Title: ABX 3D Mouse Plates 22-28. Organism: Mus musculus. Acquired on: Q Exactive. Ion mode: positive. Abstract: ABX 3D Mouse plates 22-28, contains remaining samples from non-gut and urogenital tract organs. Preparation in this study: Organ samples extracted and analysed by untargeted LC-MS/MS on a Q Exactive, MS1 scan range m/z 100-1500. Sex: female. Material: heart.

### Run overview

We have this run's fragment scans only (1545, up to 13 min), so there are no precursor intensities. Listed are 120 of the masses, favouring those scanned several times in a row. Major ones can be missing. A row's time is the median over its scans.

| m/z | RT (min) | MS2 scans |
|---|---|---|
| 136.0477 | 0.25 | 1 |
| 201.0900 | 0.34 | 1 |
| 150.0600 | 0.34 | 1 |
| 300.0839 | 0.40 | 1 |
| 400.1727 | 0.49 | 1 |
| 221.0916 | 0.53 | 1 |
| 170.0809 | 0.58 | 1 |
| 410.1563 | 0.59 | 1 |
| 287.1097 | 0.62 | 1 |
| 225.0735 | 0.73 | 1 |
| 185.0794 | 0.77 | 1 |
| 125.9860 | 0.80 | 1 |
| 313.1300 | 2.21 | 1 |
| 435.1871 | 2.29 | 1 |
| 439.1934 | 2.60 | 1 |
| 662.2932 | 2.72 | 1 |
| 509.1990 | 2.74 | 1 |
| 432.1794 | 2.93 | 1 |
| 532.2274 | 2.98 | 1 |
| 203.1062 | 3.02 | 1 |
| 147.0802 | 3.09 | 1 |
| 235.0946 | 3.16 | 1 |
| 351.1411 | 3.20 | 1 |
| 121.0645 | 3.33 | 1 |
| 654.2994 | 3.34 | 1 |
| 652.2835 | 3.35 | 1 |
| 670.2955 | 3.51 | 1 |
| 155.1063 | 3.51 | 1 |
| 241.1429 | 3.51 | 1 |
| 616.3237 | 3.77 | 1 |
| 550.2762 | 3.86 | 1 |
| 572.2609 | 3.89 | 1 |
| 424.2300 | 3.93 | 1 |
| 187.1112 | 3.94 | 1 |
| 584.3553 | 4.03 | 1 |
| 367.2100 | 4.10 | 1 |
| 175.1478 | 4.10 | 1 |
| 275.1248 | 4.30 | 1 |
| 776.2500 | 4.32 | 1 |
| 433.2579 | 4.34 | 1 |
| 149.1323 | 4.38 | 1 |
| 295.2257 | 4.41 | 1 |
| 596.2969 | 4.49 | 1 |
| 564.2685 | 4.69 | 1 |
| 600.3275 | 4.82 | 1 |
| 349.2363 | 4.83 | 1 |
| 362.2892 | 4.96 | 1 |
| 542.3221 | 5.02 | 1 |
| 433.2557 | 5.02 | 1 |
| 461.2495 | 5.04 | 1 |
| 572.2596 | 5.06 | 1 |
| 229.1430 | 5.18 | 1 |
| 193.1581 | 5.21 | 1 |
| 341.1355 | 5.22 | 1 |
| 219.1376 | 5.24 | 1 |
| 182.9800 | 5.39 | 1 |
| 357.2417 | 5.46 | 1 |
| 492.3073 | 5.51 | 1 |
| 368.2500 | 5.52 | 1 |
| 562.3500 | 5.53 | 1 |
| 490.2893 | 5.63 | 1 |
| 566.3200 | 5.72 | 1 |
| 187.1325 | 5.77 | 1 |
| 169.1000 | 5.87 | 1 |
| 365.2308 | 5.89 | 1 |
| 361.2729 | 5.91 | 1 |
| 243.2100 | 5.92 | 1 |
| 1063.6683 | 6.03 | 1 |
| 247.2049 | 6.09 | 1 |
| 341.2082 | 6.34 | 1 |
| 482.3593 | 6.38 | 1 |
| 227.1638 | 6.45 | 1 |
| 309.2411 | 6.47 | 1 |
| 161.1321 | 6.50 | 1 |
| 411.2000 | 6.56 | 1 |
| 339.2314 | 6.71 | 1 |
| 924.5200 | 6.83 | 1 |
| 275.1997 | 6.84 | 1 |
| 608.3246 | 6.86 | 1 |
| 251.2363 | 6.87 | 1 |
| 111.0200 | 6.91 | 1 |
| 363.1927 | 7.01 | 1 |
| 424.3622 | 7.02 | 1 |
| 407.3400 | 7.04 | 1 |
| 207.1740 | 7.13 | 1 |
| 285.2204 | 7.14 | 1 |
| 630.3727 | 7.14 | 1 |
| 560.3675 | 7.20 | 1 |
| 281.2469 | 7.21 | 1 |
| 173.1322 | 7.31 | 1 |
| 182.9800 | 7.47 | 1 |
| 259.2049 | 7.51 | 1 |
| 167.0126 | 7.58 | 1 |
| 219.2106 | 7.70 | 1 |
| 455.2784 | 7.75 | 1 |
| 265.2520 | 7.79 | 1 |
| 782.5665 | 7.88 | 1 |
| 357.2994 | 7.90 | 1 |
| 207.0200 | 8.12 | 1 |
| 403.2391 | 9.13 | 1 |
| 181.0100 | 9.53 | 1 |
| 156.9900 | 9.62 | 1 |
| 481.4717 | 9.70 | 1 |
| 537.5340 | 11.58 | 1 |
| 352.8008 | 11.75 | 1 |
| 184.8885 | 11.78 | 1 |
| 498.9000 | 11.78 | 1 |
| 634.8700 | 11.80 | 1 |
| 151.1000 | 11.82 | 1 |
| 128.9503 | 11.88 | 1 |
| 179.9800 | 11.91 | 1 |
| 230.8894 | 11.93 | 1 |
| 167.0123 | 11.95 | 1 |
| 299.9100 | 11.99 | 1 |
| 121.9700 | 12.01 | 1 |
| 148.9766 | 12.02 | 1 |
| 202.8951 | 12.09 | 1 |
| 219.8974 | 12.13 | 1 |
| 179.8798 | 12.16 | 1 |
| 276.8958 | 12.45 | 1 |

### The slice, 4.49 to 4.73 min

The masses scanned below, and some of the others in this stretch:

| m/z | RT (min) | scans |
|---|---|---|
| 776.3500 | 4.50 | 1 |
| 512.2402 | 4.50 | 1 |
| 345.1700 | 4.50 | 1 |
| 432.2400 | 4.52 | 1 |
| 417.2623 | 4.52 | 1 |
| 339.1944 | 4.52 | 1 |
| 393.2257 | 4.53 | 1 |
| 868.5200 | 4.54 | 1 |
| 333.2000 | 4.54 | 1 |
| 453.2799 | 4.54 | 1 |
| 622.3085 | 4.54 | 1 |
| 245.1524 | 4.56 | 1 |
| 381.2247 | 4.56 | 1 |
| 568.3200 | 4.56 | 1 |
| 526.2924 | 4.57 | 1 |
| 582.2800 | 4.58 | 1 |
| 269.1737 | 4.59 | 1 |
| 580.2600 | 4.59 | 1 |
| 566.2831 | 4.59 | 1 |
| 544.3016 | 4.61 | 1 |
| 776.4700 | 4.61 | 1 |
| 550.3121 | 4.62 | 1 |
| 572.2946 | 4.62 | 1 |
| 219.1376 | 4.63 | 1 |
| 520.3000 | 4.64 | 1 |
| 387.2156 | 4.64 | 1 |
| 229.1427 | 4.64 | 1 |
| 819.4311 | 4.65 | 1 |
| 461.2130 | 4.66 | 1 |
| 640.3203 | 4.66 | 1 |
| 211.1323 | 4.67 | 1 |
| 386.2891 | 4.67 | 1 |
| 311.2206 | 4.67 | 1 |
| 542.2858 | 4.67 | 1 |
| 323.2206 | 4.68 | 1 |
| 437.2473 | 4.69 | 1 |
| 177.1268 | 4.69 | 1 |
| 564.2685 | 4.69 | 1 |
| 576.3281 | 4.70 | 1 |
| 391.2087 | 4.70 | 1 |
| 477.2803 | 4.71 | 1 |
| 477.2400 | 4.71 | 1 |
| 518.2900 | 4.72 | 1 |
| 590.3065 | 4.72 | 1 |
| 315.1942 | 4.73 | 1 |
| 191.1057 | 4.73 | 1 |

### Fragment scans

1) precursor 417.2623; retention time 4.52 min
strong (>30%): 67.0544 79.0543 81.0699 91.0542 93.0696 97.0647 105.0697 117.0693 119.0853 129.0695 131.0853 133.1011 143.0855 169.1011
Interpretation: Peaks explained: 117.0693 C9H9+, 105.0697 C8H9+, 97.0647 C6H9O+, 93.0696 C7H9+. Composition C25H37O5+; not identified further. (p = 0.99)

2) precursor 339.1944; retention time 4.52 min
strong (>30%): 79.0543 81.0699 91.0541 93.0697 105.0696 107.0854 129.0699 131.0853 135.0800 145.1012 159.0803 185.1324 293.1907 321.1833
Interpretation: Fragments: 321.1833 C22H25O2+, 129.0699 C10H9+, 79.0543 C6H7+. Composition C22H27O3+; not identified further. (p = 0.99)

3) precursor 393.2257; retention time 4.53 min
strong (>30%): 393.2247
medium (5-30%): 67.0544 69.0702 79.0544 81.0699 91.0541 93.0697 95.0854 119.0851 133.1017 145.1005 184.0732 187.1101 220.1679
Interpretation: Small ions: 119.0851 C9H11+, 95.0854 C7H11+, 93.0697 C7H9+, 81.0699 C6H9+, 79.0544 C6H7+. Formula: undetermined. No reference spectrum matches.

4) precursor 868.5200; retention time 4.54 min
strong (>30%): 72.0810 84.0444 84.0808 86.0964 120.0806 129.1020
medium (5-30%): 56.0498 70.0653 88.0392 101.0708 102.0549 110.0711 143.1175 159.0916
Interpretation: Small ions: 129.1020 C6H13N2O+, 120.0806 C8H10N+, 86.0964 C5H12N+, 84.0808 C5H10N+, 72.0810 C4H10N+. Possible markers: 120.0806 (phenylalanine immonium), 84.0808 (lysine or pipecolate immonium). Formula: undetermined. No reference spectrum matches.

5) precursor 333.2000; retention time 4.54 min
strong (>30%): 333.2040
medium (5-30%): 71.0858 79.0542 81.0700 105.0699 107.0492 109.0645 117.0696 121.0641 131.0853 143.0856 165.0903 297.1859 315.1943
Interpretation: Small ions: 117.0696 C9H9+, 109.0645 C7H9O+, 107.0492 C7H7O+, 81.0700 C6H9+, 79.0542 C6H7+. Formula: undetermined. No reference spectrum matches.

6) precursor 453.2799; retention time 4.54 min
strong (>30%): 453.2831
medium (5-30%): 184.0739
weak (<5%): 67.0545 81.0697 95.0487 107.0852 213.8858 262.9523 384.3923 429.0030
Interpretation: Small ions: 107.0852 C8H11+, 95.0487 C6H7O+, 81.0697 C6H9+, 67.0545 C5H7+. Formula: undetermined. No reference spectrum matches.

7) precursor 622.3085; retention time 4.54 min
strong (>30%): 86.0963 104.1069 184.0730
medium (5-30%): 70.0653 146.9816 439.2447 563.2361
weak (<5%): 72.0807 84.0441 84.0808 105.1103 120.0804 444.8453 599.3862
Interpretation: Precursor loses C3H9N to 563.2361. Assigned ions: 563.2361 C27H41NaO9P+, 146.9816 C2H5NaO4P+, 104.1069 C5H14NO+, 86.0963 C5H12N+, 72.0807 C4H10N+, 70.0653 C4H8N+. Tentatively the lipid PC 22:5;O (C30H50NO9P, [M+Na]+). (p = 0.61)

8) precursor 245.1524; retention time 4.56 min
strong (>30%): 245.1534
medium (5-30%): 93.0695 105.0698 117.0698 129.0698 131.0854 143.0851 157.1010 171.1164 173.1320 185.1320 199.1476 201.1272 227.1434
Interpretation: Composition C16H21O2+; not identified further. (p = 1.00)

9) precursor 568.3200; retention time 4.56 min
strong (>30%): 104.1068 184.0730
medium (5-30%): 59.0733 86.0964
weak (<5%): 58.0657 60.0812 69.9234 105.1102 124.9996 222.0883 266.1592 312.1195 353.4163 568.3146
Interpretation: Tentatively the lipid PC 18:1;O2 (C26H50NO10P, [M+H]+). (p = 0.66)

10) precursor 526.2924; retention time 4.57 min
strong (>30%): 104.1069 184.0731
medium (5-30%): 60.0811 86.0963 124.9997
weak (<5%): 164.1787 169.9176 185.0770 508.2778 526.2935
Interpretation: Formula candidates: C27H45NO7P+, score 0.89. If right, neutral C27H44NO7P, [M+H]+. If C27H45NO7P+: assigned product ions: 184.0731 C5H15NO4P+, 124.9997 C2H6O4P+, 104.1069 C5H14NO+, 86.0963 C5H12N+. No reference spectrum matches.

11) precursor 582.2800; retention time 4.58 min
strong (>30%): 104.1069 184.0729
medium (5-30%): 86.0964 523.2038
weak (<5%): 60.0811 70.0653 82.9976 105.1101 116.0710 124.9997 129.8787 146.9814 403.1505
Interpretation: Small ions: 104.1069 C5H14NO+, 86.0964 C5H12N+. Possible markers: 104.1069 (choline). Formula: undetermined. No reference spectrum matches.

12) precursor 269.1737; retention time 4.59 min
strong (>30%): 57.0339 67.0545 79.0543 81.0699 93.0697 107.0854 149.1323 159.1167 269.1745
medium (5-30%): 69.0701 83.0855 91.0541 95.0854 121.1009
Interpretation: Fragment formulas: 81.0699 C6H9+, 67.0545 C5H7+. Composition C15H25O4+; not identified further. (p = 1.00)

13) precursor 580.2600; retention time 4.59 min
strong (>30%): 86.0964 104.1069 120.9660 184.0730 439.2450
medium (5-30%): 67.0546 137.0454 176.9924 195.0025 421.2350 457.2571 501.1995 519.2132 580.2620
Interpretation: Small ions: 137.0454 C5H5N4O+, 104.1069 C5H14NO+, 86.0964 C5H12N+, 67.0546 C5H7+. Possible markers: 104.1069 (choline). Formula: undetermined. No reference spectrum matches.

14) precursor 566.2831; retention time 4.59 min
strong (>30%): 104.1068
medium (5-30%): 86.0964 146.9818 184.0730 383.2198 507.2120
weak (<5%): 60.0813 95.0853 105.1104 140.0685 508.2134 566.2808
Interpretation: Small ions: 104.1068 C5H14NO+, 86.0964 C5H12N+. Possible markers: 104.1068 (choline). Formula candidates: C27H46NNaO8P+, score 0.10. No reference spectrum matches.

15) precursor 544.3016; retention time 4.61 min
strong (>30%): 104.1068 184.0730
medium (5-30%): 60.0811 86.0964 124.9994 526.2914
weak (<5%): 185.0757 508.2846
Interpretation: Small ions: 104.1068 C5H14NO+, 86.0964 C5H12N+, 60.0811 C3H10N+. Possible markers: 104.1068 (choline). Formula: undetermined. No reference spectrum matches.

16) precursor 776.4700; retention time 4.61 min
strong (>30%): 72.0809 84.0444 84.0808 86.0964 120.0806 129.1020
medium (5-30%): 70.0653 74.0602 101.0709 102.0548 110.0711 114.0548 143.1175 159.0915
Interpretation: Small ions: 129.1020 C6H13N2O+, 120.0806 C8H10N+, 86.0964 C5H12N+, 84.0808 C5H10N+, 84.0444 C4H6NO+. Possible markers: 120.0806 (phenylalanine immonium), 84.0808 (lysine or pipecolate immonium), 84.0444 (glutamate or glutamine fragment). Formula: undetermined. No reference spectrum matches.

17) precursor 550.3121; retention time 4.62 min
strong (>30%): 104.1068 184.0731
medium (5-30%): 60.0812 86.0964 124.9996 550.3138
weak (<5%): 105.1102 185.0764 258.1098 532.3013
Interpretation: Assigned product ions: 184.0731 C5H15NO4P+, 124.9996 C2H6O4P+, 104.1068 C5H14NO+, 86.0964 C5H12N+. Composition C26H49NO9P+; not identified further. (p = 0.93) Class: Glycerophospholipids.

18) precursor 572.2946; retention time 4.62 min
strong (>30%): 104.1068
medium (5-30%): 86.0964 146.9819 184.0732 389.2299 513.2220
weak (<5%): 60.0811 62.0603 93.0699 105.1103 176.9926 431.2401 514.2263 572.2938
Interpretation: Precursor loses C3H9N to 513.2220. Assigned product ions: 513.2220 C23H39NaO9P+, 146.9819 C2H5NaO4P+, 104.1068 C5H14NO+, 86.0964 C5H12N+. Best ion formula, uncertain: C26H48NNaO9P+. (p = 0.56)

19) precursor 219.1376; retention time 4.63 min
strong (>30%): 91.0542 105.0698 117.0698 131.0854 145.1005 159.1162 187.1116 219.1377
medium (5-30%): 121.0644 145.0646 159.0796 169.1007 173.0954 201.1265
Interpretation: Assigned product ions: 159.1162 C12H15+, 145.1005 C11H13+, 131.0854 C10H11+. Composition C14H19O2+; not identified further. (p = 1.00)

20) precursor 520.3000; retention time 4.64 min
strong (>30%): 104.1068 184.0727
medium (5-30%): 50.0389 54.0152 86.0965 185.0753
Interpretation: Assigned ions: 184.0727 C5H15NO4P+, 104.1068 C5H14NO+, 86.0965 C5H12N+. Tentatively the lipid LPC 17:3;O (C25H46NO8P, [M+H]+). (p = 0.63)

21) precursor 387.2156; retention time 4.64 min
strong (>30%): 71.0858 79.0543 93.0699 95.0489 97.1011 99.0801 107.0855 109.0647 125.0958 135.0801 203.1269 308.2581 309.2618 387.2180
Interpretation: Composition C23H31O5+; not identified further. A better scan would help confirm this. (p = 0.90)

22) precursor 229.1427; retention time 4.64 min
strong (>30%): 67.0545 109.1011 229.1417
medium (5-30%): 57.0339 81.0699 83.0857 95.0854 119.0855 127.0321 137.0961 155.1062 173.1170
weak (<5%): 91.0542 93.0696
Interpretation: Peaks explained: 173.1170 C9H17O3+, 109.1011 C8H13+, 67.0545 C5H7+. C12H21O4+; most likely C12H20O4 as [M+H]+. No structure assigned. (p = 0.96)

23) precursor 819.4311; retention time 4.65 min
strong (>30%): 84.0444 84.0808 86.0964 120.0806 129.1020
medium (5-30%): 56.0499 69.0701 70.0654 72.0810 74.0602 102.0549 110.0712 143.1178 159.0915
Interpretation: Small ions: 129.1020 C6H13N2O+, 120.0806 C8H10N+, 86.0964 C5H12N+, 84.0808 C5H10N+, 84.0444 C4H6NO+. Possible markers: 120.0806 (phenylalanine immonium), 84.0808 (lysine or pipecolate immonium), 84.0444 (glutamate or glutamine fragment). Formula: undetermined. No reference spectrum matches.

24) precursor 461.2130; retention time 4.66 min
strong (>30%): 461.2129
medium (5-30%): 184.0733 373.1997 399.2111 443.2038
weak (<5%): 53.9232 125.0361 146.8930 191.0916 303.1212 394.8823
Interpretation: Precursor loses H2O to 443.2038. Formula candidates: C23H34NaO8+, score 0.80. If right, neutral C23H34O8, [M+Na]+. If C23H34NaO8+: assigned product ions: 443.2038 C23H32NaO7+, 373.1997 C22H29O5+, 303.1212 C17H19O5+, 191.0916 C8H15O5+. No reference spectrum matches.

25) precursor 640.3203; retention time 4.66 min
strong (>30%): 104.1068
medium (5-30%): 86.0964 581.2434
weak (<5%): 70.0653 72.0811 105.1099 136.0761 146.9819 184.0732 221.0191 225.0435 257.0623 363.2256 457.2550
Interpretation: Tentatively the lipid PC 22:4;O2 (C30H52NO10P, [M+Na]+). A better scan would help confirm this. (p = 0.69)

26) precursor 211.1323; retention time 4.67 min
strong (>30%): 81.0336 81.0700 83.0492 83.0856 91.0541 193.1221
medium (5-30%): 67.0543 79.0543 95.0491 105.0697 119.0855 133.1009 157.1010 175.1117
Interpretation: Fragment formulas: 193.1221 C12H17O2+, 81.0336 C5H5O+. Composition C12H19O3+; not identified further. (p = 1.00)

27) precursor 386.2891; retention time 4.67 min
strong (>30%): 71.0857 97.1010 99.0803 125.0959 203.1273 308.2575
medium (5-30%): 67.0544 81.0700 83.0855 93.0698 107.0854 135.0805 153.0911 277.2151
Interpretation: Best ion formula, uncertain: C21H40NO5+. Another ion of the same compound would help confirm this. (p = 0.52)

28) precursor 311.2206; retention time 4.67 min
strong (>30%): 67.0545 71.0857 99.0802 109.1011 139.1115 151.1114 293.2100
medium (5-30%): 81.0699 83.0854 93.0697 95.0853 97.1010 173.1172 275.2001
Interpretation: Assigned product ions: 293.2100 C18H29O3+, 139.1115 C9H15O+, 71.0857 C5H11+. Level 3: related to FA 18:3;O, with +O (+15.9949 Da). (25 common, 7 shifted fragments) So [M+H]+ of C18H30O4. Treat the relationship as a lead only.

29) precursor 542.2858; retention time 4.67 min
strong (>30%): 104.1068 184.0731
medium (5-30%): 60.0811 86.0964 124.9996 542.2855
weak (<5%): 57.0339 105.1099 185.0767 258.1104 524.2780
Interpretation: Formula candidates: C27H45NO8P+, score 0.82. If right, neutral C27H44NO8P, [M+H]+. If C27H45NO8P+: fragment formulas: 184.0731 C5H15NO4P+, 124.9996 C2H6O4P+, 104.1068 C5H14NO+, 86.0964 C5H12N+, 60.0811 C3H10N+. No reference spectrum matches.

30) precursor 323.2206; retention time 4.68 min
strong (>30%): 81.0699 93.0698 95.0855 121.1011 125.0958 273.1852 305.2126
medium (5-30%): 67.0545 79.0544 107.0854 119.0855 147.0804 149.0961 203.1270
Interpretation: Assigned product ions: 273.1852 C18H25O2+, 95.0855 C7H11+. Composition C19H31O4+; not identified further. (p = 1.00)

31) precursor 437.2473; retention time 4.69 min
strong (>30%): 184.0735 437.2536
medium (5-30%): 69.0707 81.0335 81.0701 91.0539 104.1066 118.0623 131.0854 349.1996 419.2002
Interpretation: Small ions: 131.0854 C10H11+, 104.1066 C5H14NO+, 91.0539 C7H7+, 81.0701 C6H9+, 81.0335 C5H5O+. Possible markers: 104.1066 (choline), 91.0539 (benzyl or tropylium). Formula: undetermined. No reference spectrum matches.

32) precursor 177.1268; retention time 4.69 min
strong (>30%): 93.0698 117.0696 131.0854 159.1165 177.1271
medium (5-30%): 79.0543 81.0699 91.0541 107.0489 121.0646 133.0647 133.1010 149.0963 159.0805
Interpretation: Fragment formulas: 159.1165 C12H15+, 117.0696 C9H9+, 93.0698 C7H9+. Composition C12H17O+; not identified further. (p = 1.00)

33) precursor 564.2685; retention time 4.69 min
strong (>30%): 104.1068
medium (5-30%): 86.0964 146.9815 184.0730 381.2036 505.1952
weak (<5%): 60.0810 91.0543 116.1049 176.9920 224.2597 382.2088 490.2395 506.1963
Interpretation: Precursor loses C3H9N to 505.1952. Peaks explained: 505.1952 C21H39KO9P+, 104.1068 C5H14NO+, 86.0964 C5H12N+. Tentatively the lipid PC 16:0;O (C24H48NO9P, [M+K]+). (p = 0.75)

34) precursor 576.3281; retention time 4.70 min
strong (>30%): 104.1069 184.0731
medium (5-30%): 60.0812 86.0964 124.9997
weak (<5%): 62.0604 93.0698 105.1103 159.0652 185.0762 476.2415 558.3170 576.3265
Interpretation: C28H51NO9P+; most likely C28H50NO9P as [M+H]+. No structure assigned. (p = 0.98) Class: Glycerophospholipids.

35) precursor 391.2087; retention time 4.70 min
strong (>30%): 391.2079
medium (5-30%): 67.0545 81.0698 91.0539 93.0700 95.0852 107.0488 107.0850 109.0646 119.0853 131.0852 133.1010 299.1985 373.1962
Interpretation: Peaks explained: 93.0700 C7H9+, 81.0698 C6H9+, 67.0545 C5H7+. C20H32NaO6+; most likely C20H32O6 as [M+Na]+. No structure assigned. (p = 0.71)

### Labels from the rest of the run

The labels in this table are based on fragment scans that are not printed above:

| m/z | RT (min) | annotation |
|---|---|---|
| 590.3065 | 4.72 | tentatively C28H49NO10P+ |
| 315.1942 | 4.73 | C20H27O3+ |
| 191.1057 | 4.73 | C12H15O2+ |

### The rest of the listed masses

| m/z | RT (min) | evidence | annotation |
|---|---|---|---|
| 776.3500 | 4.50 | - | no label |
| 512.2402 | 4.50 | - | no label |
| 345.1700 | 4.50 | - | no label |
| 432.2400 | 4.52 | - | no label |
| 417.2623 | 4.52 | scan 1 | C25H37O5+ |
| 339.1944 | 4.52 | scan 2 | C22H27O3+ |
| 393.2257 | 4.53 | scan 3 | no label |
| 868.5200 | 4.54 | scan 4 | no label |
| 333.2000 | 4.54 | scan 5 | no label |
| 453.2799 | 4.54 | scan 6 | no label |
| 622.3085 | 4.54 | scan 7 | tentatively PC 22:5;O, C30H50NO9P [M+Na]+ |
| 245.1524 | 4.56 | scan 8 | C16H21O2+ |
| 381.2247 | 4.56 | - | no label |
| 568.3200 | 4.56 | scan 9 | tentatively PC 18:1;O2, C26H50NO10P [M+H]+ |
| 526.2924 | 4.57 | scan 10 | no label |
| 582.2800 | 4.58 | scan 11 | no label |
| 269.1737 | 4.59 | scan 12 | C15H25O4+ |
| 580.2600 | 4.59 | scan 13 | no label |
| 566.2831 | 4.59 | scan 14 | no label |
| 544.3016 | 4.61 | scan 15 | no label |
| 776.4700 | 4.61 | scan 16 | no label |
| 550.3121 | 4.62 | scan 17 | C26H49NO9P+ |
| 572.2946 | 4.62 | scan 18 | tentatively C26H48NNaO9P+ |
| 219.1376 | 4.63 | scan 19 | C14H19O2+ |
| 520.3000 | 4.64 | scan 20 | tentatively LPC 17:3;O, C25H46NO8P [M+H]+ |
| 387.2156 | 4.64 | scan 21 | probably C23H31O5+ |
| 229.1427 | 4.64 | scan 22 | probably C12H20O4 [M+H]+ |
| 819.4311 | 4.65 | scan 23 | no label |
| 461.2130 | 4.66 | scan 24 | no label |
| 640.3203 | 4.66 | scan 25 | tentatively PC 22:4;O2, C30H52NO10P [M+Na]+ |
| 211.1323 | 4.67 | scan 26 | C12H19O3+ |
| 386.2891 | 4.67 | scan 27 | tentatively C21H40NO5+ |
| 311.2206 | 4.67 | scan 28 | probably C18H30O4 [M+H]+ |
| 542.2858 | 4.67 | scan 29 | no label |
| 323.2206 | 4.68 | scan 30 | C19H31O4+ |
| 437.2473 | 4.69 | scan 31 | no label |
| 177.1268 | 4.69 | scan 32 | C12H17O+ |
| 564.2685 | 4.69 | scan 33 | tentatively PC 16:0;O, C24H48NO9P [M+K]+ |
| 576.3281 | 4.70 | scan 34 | probably C28H50NO9P [M+H]+ |
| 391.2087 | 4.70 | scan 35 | probably C20H32O6 [M+Na]+ |
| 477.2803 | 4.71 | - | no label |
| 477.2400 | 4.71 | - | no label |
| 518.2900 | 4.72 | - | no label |